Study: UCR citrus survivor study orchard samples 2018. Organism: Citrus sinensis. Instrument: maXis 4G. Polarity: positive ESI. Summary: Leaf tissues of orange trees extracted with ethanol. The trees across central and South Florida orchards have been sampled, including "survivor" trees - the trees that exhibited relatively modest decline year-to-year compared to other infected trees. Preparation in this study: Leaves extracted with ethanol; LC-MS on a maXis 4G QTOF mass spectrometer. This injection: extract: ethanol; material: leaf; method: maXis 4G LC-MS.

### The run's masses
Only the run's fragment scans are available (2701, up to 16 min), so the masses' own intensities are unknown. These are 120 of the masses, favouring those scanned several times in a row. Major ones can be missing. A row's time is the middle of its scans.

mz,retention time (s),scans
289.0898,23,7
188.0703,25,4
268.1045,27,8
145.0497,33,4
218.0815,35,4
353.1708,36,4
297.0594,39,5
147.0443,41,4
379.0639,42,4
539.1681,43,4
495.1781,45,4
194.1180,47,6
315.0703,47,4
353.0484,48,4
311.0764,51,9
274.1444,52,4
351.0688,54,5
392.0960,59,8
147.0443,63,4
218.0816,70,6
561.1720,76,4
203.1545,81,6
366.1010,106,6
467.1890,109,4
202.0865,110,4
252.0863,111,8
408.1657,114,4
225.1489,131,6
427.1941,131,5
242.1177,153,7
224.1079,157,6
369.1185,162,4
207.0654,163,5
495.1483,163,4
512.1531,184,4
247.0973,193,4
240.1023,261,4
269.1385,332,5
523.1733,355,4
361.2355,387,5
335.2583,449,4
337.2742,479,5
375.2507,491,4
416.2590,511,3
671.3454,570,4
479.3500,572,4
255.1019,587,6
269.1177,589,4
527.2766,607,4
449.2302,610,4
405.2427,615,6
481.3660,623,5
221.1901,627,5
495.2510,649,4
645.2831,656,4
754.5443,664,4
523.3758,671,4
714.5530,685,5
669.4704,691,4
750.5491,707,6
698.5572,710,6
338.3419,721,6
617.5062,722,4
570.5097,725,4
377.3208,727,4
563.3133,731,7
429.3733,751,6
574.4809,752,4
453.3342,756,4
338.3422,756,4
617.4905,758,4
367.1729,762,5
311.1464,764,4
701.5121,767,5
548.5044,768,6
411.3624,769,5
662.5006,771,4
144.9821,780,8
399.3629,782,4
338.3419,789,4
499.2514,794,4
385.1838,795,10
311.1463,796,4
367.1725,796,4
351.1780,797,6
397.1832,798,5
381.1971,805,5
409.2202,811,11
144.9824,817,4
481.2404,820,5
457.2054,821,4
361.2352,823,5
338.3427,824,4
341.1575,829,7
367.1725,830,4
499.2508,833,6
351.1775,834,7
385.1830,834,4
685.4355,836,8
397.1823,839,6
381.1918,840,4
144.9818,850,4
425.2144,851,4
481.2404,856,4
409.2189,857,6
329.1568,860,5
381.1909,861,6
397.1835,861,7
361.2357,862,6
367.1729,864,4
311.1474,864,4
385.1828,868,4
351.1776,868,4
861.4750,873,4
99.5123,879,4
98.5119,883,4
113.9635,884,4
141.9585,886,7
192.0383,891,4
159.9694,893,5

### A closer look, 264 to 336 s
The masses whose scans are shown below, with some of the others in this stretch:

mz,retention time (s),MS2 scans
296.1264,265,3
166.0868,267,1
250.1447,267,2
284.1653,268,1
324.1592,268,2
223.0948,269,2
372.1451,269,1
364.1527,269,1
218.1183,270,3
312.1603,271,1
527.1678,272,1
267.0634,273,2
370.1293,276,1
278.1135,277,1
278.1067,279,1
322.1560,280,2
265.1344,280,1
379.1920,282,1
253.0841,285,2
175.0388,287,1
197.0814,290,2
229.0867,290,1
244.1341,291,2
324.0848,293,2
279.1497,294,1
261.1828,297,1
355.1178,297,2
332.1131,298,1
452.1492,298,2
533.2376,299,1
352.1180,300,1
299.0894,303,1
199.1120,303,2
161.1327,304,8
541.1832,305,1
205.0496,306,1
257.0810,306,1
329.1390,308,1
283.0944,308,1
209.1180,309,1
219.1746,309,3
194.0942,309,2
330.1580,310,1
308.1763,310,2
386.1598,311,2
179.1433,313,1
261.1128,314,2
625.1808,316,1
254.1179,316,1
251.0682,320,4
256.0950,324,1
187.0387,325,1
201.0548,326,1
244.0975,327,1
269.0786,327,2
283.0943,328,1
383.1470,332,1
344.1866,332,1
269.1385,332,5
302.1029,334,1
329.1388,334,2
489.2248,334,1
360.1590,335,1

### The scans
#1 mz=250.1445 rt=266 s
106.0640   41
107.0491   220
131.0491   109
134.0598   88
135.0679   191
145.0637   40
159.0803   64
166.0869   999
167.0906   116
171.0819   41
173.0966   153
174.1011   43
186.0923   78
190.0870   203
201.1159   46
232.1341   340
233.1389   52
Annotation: Composition C14H20NO3+; not identified further. (p = 1.00). Likely class: Phenol ethers.
Peak formulas, by exact mass:
- 232.1341: C14H18NO2+ (H2O lost)
- 190.0870: C11H12NO2+ (C3H8O lost)
- 186.0923: C12H12NO+
- 173.0966: C12H13O+ (C2H7NO2 lost)
- 166.0869: C9H12NO2+ (C5H8O lost)
- 159.0803: C11H11O+ (C3H9NO2 lost)
- 135.0679: C8H9NO+•
- 134.0598: C8H8NO+
- 131.0491: C9H7O+
- 107.0491: C7H7O+

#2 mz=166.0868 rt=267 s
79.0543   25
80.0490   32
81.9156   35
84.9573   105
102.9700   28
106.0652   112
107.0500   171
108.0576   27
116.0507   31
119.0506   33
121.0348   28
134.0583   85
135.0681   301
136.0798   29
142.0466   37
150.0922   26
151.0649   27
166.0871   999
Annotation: Composition C9H12NO2+; not identified further. (p = 1.00).
Peak formulas, by exact mass:
- 166.0871: precursor
- 135.0681: C8H9NO+•
- 107.0500: C7H7O+ (C2H5NO lost)
- 106.0652: C7H8N+ (C2H4O2 lost)
- 80.0490: C5H6N+ (C4H6O2 lost)
- 79.0543: C6H7+ (C3H5NO2 lost)

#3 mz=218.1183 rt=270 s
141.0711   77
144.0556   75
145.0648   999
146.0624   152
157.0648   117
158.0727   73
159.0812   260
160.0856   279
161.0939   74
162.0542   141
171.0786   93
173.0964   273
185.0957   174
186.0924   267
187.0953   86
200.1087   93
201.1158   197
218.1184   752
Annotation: C13H16NO2+; most likely C13H15NO2 as [M+H]+. No structure assigned. (p = 0.92).
Peak formulas, by exact mass:
- 218.1184: precursor
- 201.1158: C13H15NO+•
- 186.0924: C12H12NO+ (CH4O lost)
- 173.0964: C12H13O+ (CH3NO lost)
- 162.0542: C9H8NO2+ (C4H8 lost)
- 159.0812: C11H11O+ (C2H5NO lost)
- 157.0648: C11H9O+ (C2H7NO lost)
- 145.0648: C10H9O+ (C3H7NO lost)

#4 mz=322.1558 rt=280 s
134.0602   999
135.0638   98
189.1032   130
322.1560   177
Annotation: C19H20N3O2+; most likely C19H19N3O2 as [M+H]+. No structure assigned. (p = 0.96).
Chance of each structure for C19H19N3O2 [M+H]+:
- CNc1ccccc1C(=O)N1CCOC(c2cccc(C#N)c2)C1 (in silico), p=0.13
- none of these, p=0.87
Peak formulas, by exact mass:
- 322.1560: precursor
- 189.1032: C11H13N2O+
- 134.0602: C8H8NO+

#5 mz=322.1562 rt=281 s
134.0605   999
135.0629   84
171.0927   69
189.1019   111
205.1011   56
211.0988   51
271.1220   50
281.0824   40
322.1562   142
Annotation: C19H20N3O2+; most likely C19H19N3O2 as [M+H]+. No structure assigned. (p = 0.94).
Chance of each structure for C19H19N3O2 [M+H]+:
- CNc1ccccc1C(=O)N1CCOC(c2cccc(C#N)c2)C1 (in silico), p=0.13
- none of these, p=0.87
Peak formulas, by exact mass:
- 322.1562: precursor
- 205.1011: C16H13+
- 189.1019: C11H13N2O+
- 134.0605: C8H8NO+

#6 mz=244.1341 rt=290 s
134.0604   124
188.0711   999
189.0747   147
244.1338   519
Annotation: C15H18NO2+; most likely C15H17NO2 as [M+H]+. No structure assigned. (p = 0.99). Likely class: Quinolines and derivatives.
Chance of each structure for C15H17NO2 [M+H]+:
- Cn1c(=O)c2c(c3ccccc31)OC(C)(C)CC2, p=0.20
- none of these, p=0.80
Peak formulas, by exact mass:
- 244.1338: precursor
- 188.0711: C11H10NO2+ (C4H8 lost)
- 134.0604: C8H8NO+

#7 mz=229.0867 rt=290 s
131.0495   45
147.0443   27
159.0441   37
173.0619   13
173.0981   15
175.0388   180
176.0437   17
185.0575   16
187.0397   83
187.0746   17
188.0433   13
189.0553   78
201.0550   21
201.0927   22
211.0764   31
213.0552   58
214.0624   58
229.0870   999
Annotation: Composition C14H13O3+; not identified further. (p = 1.00).
Peak formulas, by exact mass:
- 229.0870: precursor
- 214.0624: C13H10O3+•
- 213.0552: C13H9O3+ (CH4 lost)
- 211.0764: C14H11O2+ (H2O lost)
- 201.0550: C12H9O3+ (C2H4 lost)
- 189.0553: C11H9O3+ (C3H4 lost)
- 187.0746: C12H11O2+ (C2H2O lost)
- 187.0397: C11H7O3+ (C3H6 lost)
- 175.0388: C10H7O3+ (C4H6 lost)
- 159.0441: C10H7O2+ (C4H6O lost)
- 147.0443: C9H7O2+ (C5H6O lost)
- 131.0495: C9H7O+ (C5H6O2 lost)

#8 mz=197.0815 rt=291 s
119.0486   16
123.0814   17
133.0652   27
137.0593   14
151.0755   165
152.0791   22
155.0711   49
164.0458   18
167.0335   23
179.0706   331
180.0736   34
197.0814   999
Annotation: C10H12O4, seen as [M+H]+. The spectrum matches Xanthoxylin, c1(C(C)=O)c(O)cc(OC)cc1OC (MSI level 2). No standard was run, so an isomer is possible. Belongs to Organic oxygen compounds / Organooxygen compounds.
Peak formulas, by exact mass:
- 197.0814: precursor
- 179.0706: C10H11O3+ (H2O lost)
- 155.0711: C8H11O3+ (C2H2O lost)
- 151.0755: C9H11O2+ (CH2O2 lost)
- 137.0593: C8H9O2+ (C2H4O2 lost)
- 133.0652: C9H9O+ (CH2O2 + H2O lost)
- 123.0814: C8H11O+ (C2H2O3 lost)
- 119.0486: C8H7O+ (C2H6O3 lost)

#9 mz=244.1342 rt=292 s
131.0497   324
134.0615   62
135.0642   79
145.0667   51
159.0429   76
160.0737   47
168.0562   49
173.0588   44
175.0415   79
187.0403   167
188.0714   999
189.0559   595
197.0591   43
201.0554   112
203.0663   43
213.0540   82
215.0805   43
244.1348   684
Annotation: C15H18NO2+; most likely C15H17NO2 as [M+H]+. No structure assigned. (p = 0.92). Likely class: Quinolines and derivatives.
Peak formulas, by exact mass:
- 244.1348: precursor
- 188.0714: C11H10NO2+ (C4H8 lost)
- 173.0588: C11H9O2+ (C4H9N lost)
- 131.0497: C9H7O+

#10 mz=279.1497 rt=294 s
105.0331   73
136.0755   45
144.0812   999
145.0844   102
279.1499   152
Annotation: Composition C18H19N2O+; not identified further. (p = 0.98).
Peak formulas, by exact mass:
- 279.1499: precursor
- 144.0812: C10H10N+
- 136.0755: C8H10NO+
- 105.0331: C7H5O+

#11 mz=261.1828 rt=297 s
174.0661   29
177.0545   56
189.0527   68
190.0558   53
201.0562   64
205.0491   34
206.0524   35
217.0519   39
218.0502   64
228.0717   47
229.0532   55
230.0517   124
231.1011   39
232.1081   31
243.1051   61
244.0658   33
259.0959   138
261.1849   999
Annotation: No formula scored well. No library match.

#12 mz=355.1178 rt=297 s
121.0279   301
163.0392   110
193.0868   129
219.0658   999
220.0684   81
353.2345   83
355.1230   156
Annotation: C20H19O6+; most likely C20H18O6 as [M+H]+. No structure assigned. (p = 0.99).
Peak formulas, by exact mass:
- 219.0658: C12H11O4+
- 193.0868: C11H13O3+
- 163.0392: C9H7O3+
- 121.0279: C7H5O2+

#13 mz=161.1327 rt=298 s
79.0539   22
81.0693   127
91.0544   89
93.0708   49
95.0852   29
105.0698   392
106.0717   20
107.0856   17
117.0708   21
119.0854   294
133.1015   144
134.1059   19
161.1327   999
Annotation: Composition C12H17+; not identified further. (p = 0.99).
Peak formulas, by exact mass:
- 161.1327: precursor
- 133.1015: C10H13+ (C2H4 lost)
- 119.0854: C9H11+ (C3H6 lost)
- 117.0708: C9H9+ (C3H8 lost)
- 107.0856: C8H11+ (C4H6 lost)
- 105.0698: C8H9+ (C4H8 lost)
- 95.0852: C7H11+ (C5H6 lost)
- 93.0708: C7H9+ (C5H8 lost)
- 91.0544: C7H7+ (C5H10 lost)
- 81.0693: C6H9+ (C6H8 lost)
- 79.0539: C6H7+ (C6H10 lost)

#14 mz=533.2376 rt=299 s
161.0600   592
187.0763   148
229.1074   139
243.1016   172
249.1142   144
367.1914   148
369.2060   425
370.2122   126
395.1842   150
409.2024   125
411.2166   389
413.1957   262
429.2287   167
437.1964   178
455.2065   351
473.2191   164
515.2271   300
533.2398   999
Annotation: C28H37O10+; most likely C28H36O10 as [M+H]+. No structure assigned. (p = 0.97).
Chance of each structure for C28H36O10 [M+H]+:
- Nomilinic acid, CC(=O)OC(CC(=O)O)C1(C)C(C(C)(C)O)CC(=O)C2(C)C1CCC1(C)C(c3ccoc3)OC(=O)C3OC312, p=0.28
- CC(=O)OC(C)(C)C1C(=O)CC2(C)C(CCC3(C)C(c4ccoc4)OC(=O)C4OC432)C1(C)C(O)CC(=O)O, p=0.07
- none of these, p=0.65
Peak formulas, by exact mass:
- 533.2398: precursor
- 515.2271: C28H35O9+ (H2O lost)
- 473.2191: C26H33O8+ (C2H4O2 lost)
- 455.2065: C26H31O7+ (C2H6O3 lost)
- 437.1964: C26H29O6+
- 429.2287: C25H33O6+
- 413.1957: C24H29O6+
- 411.2166: C25H31O5+
- 409.2024: C25H29O5+
- 395.1842: C24H27O5+
- 369.2060: C23H29O4+
- 367.1914: C23H27O4+
- 243.1016: C15H15O3+
- 229.1074: C11H17O5+
- 187.0763: C12H11O2+
- 161.0600: C10H9O2+

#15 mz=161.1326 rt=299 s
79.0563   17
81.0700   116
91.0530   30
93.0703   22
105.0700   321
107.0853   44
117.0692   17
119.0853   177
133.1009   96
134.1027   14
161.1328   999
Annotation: Composition C12H17+; not identified further. (p = 0.99).
Peak formulas, by exact mass:
- 161.1328: precursor
- 133.1009: C10H13+ (C2H4 lost)
- 119.0853: C9H11+ (C3H6 lost)
- 117.0692: C9H9+ (C3H8 lost)
- 107.0853: C8H11+ (C4H6 lost)
- 105.0700: C8H9+ (C4H8 lost)
- 93.0703: C7H9+ (C5H8 lost)
- 81.0700: C6H9+ (C6H8 lost)

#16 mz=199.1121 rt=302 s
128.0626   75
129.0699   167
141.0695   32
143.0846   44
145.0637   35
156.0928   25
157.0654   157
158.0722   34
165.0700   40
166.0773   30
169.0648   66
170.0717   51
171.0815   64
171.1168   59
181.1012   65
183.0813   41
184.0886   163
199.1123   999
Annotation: Composition C14H15O+; not identified further. (p = 1.00).
Peak formulas, by exact mass:
- 199.1123: precursor
- 184.0886: C13H12O+•
- 183.0813: C13H11O+ (CH4 lost)
- 181.1012: C14H13+ (H2O lost)
- 171.1168: C13H15+ (CO lost)
- 170.0717: C12H10O+•
- 169.0648: C12H9O+ (C2H6 lost)
- 166.0773: C13H10+•
- 165.0700: C13H9+
- 158.0722: C11H10O+•
- 157.0654: C11H9O+ (C3H6 lost)
- 156.0928: C12H12+•
- 143.0846: C11H11+ (C3H4O lost)
- 141.0695: C11H9+ (C3H6O lost)
- 129.0699: C10H9+ (C4H6O lost)
- 128.0626: C10H8+•

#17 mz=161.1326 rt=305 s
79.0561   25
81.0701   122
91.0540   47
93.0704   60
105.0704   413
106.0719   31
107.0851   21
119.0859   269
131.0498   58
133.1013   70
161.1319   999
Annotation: Composition C12H17+; not identified further. (p = 0.99).
Peak formulas, by exact mass:
- 161.1319: precursor
- 133.1013: C10H13+ (C2H4 lost)
- 119.0859: C9H11+ (C3H6 lost)
- 107.0851: C8H11+ (C4H6 lost)
- 105.0704: C8H9+ (C4H8 lost)
- 93.0704: C7H9+ (C5H8 lost)
- 91.0540: C7H7+ (C5H10 lost)
- 81.0701: C6H9+ (C6H8 lost)

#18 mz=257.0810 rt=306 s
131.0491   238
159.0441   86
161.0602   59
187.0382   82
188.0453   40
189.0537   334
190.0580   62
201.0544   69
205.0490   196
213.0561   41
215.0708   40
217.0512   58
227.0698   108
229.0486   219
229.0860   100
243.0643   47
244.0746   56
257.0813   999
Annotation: Composition C15H13O4+; not identified further. (p = 1.00). Likely class: Coumarins and derivatives.
Peak formulas, by exact mass:
- 257.0813: precursor
- 243.0643: C14H11O4+ (CH2 lost)
- 229.0860: C14H13O3+ (CO lost)
- 229.0486: C13H9O4+ (C2H4 lost)
- 227.0698: C14H11O3+ (CH2O lost)
- 215.0708: C13H11O3+ (C2H2O lost)
- 205.0490: C11H9O4+ (C4H4 lost)
- 201.0544: C12H9O3+ (C3H4O lost)
- 189.0537: C11H9O3+ (C4H4O lost)
- 187.0382: C11H7O3+ (C4H6O lost)
- 161.0602: C10H9O2+ (C5H4O2 lost)
- 159.0441: C10H7O2+ (C5H6O2 lost)
- 131.0491: C9H7O+

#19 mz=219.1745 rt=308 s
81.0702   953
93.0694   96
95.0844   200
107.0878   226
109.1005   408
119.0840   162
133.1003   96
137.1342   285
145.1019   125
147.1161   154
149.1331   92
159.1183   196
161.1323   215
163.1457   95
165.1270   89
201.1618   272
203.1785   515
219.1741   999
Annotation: Composition C15H23O+; not identified further. (p = 1.00).
Chance of each structure:
- Capsidiol, C=C(C)C1CC=C2C(O)CC(O)C(C)C2(C)C1 as [M+H-H2O]+, p=0.24
- C=C(C)C1CC=C(C)C(CC=C(C)C=O)C1 as [M+H]+, p=0.05
- C=C(C)C1CC(=O)C2(C)CCC=C(C)C2C1 as [M+H]+, p=0.03
- none of these, p=0.68
Peak formulas, by exact mass:
- 219.1741: precursor
- 165.1270: C11H17O+ (C4H6 lost)
- 161.1323: C12H17+ (C3H6O lost)
- 149.1331: C11H17+ (C4H6O lost)
- 147.1161: C11H15+ (C4H8O lost)
- 145.1019: C11H13+ (C4H10O lost)
- 133.1003: C10H13+ (C5H10O lost)
- 109.1005: C8H13+
- 93.0694: C7H9+
- 81.0702: C6H9+

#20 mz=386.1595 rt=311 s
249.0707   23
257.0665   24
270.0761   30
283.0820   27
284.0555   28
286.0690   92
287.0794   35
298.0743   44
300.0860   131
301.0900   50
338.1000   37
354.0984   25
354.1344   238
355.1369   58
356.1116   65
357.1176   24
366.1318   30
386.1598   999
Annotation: C21H24NO6+; most likely C21H23NO6 as [M+H]+. No structure assigned. This scan alone may not settle the call. (p = 0.85).
Peak formulas, by exact mass:
- 386.1598: precursor
- 356.1116: C19H18NO6+ (C2H6 lost)
- 354.1344: C20H20NO5+ (CH4O lost)
- 300.0860: C16H14NO5+ (C5H10O lost)
- 287.0794: C15H13NO5+•
- 284.0555: C15H10NO5+
- 270.0761: C15H12NO4+

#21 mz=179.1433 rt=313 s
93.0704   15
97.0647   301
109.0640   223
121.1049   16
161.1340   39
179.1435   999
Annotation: Composition C12H19O+; not identified further. Another ion of the same compound would help confirm this. (p = 0.96).
Peak formulas, by exact mass:
- 179.1435: precursor
- 109.0640: C7H9O+ (C5H10 lost)
- 97.0647: C6H9O+ (C6H10 lost)
- 93.0704: C7H9+ (C5H10O lost)

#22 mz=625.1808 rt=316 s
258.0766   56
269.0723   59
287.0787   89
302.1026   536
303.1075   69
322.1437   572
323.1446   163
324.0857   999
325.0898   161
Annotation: Composition C32H30N2NaO10+; not identified further. (p = 0.98).
Peak formulas, by exact mass:
- 322.1437: C20H20NO3+
- 302.1026: C16H16NO5+
- 287.0787: C16H12N2NaO2+
- 258.0766: C14H12NO4+

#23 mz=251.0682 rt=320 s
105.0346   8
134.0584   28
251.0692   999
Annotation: Tentative composition C14H12NaO3+. Another ion of the same compound would help confirm this.

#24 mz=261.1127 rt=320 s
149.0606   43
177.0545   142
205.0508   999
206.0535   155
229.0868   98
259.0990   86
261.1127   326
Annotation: Composition C15H17O4+; not identified further. This scan alone may not settle the call.

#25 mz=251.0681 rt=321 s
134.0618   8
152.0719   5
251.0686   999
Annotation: Tentative composition C14H12NaO3+. Another ion of the same compound would help confirm this.

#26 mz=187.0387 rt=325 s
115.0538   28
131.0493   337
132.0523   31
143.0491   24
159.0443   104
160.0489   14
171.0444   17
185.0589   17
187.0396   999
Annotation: Composition C11H7O3+; not identified further. (p = 0.99). Likely class: Coumarins and derivatives.
Peak formulas, by exact mass:
- 187.0396: precursor
- 159.0443: C10H7O2+ (CO lost)
- 143.0491: C10H7O+ (CO2 lost)
- 131.0493: C9H7O+ (C2O2 lost)
- 115.0538: C9H7+ (C2O3 lost)

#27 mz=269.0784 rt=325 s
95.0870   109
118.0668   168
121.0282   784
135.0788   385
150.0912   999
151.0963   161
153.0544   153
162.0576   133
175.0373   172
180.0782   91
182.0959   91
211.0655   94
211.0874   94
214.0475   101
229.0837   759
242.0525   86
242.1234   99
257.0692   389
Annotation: Tentative composition C14H14NaO4+. This scan alone may not settle the call.

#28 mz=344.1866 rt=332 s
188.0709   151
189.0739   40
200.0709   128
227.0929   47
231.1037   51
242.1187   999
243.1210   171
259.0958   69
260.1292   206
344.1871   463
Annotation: Composition C20H26NO4+; not identified further. (p = 1.00). Likely class: Quinolines and derivatives.
Peak formulas, by exact mass:
- 344.1871: precursor
- 260.1292: C15H18NO3+ (C5H8O lost)
- 259.0958: C15H15O4+ (C5H11N lost)
- 242.1187: C15H16NO2+
- 200.0709: C12H10NO2+
- 188.0709: C11H10NO2+

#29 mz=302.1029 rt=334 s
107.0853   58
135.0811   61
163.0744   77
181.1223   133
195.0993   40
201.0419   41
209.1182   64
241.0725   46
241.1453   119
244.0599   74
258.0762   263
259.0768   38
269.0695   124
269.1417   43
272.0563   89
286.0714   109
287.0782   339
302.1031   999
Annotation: C16H16NO5+; most likely C16H15NO5 as [M+H]+. No structure assigned. (p = 0.99). Likely class: Quinolines and derivatives.
Peak formulas, by exact mass:
- 302.1031: precursor
- 287.0782: C15H13NO5+•
- 286.0714: C15H12NO5+ (CH4 lost)
- 272.0563: C14H10NO5+ (C2H6 lost)
- 269.0695: C15H11NO4+•
- 258.0762: C14H12NO4+ (C2H4O lost)
- 244.0599: C13H10NO4+ (C3H6O lost)
- 241.0725: C14H11NO3+•
- 201.0419: C11H7NO3+•
- 163.0744: C10H11O2+
- 135.0811: C9H11O+
- 107.0853: C8H11+

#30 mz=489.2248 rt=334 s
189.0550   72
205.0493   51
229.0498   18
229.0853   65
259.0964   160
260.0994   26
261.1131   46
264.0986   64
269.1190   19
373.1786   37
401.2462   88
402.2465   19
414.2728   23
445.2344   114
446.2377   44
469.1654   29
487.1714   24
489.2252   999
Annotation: C28H34NaO6+; most likely C28H34O6 as [M+Na]+. No structure assigned. (p = 0.94).
Peak formulas, by exact mass:
- 489.2252: precursor
- 445.2344: C27H34NaO4+ (CO2 lost)
- 264.0986: C14H16O5+•
- 261.1131: C15H17O4+
- 259.0964: C15H15O4+
- 229.0853: C14H13O3+
- 229.0498: C13H9O4+
- 205.0493: C11H9O4+
- 189.0550: C11H9O3+

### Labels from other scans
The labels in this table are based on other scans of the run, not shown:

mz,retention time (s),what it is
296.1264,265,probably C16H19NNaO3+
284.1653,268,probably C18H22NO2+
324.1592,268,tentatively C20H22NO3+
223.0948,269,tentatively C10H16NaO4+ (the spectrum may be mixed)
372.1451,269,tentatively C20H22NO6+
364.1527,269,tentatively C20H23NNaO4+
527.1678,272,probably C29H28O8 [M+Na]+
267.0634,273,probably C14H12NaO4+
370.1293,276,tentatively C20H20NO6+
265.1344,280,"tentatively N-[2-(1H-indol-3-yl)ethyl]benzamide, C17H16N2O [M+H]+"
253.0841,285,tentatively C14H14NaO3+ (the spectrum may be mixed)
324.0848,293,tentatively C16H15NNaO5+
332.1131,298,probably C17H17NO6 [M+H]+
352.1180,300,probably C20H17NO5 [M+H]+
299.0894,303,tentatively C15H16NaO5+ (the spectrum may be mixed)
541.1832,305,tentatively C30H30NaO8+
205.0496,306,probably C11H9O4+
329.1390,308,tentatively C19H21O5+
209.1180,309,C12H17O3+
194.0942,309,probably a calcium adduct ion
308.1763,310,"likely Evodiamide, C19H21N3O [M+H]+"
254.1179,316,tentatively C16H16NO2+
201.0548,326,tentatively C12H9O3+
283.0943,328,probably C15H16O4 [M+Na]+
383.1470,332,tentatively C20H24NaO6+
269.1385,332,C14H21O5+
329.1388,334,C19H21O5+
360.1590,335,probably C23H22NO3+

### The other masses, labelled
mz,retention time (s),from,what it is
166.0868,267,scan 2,C9H12NO2+
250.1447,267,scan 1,C14H20NO3+
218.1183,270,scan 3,probably C13H15NO2 [M+H]+
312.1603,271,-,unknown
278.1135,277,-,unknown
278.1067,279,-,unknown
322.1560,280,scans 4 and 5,probably C19H19N3O2 [M+H]+
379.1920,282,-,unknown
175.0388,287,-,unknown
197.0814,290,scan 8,"putatively Xanthoxylin, C10H12O4 [M+H]+"
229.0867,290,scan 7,C14H13O3+
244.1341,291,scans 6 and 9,probably C15H17NO2 [M+H]+
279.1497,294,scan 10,C18H19N2O+
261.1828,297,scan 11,unknown
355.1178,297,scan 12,probably C20H18O6 [M+H]+
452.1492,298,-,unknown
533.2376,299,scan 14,probably C28H36O10 [M+H]+
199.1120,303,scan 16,C14H15O+
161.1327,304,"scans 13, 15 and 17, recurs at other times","C12H17+ (perhaps background, or a peak's tail)"
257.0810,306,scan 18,C15H13O4+
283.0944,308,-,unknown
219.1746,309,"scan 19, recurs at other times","C15H23O+ (perhaps background, or a peak's tail)"
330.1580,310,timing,probably [M+Na]+ of the molecule that gives 308.1763 (likely Evodiamide)
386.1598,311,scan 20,probably C21H23NO6 [M+H]+
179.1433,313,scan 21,probably C12H19O+
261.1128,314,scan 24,probably C15H17O4+
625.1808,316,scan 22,C32H30N2NaO10+
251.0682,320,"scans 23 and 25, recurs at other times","tentatively C14H12NaO3+ (perhaps background, or a peak's tail)"
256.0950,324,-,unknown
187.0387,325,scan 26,C11H7O3+
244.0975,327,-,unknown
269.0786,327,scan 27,tentatively C14H14NaO4+
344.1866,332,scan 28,C20H26NO4+
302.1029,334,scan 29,probably C16H15NO5 [M+H]+
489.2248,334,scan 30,probably C28H34O6 [M+Na]+

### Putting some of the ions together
- At 310 s, 2 masses probably come from one molecule, likely Evodiamide (C19H21N3O): 308.1763 [M+H]+ and 330.1580 [M+Na]+.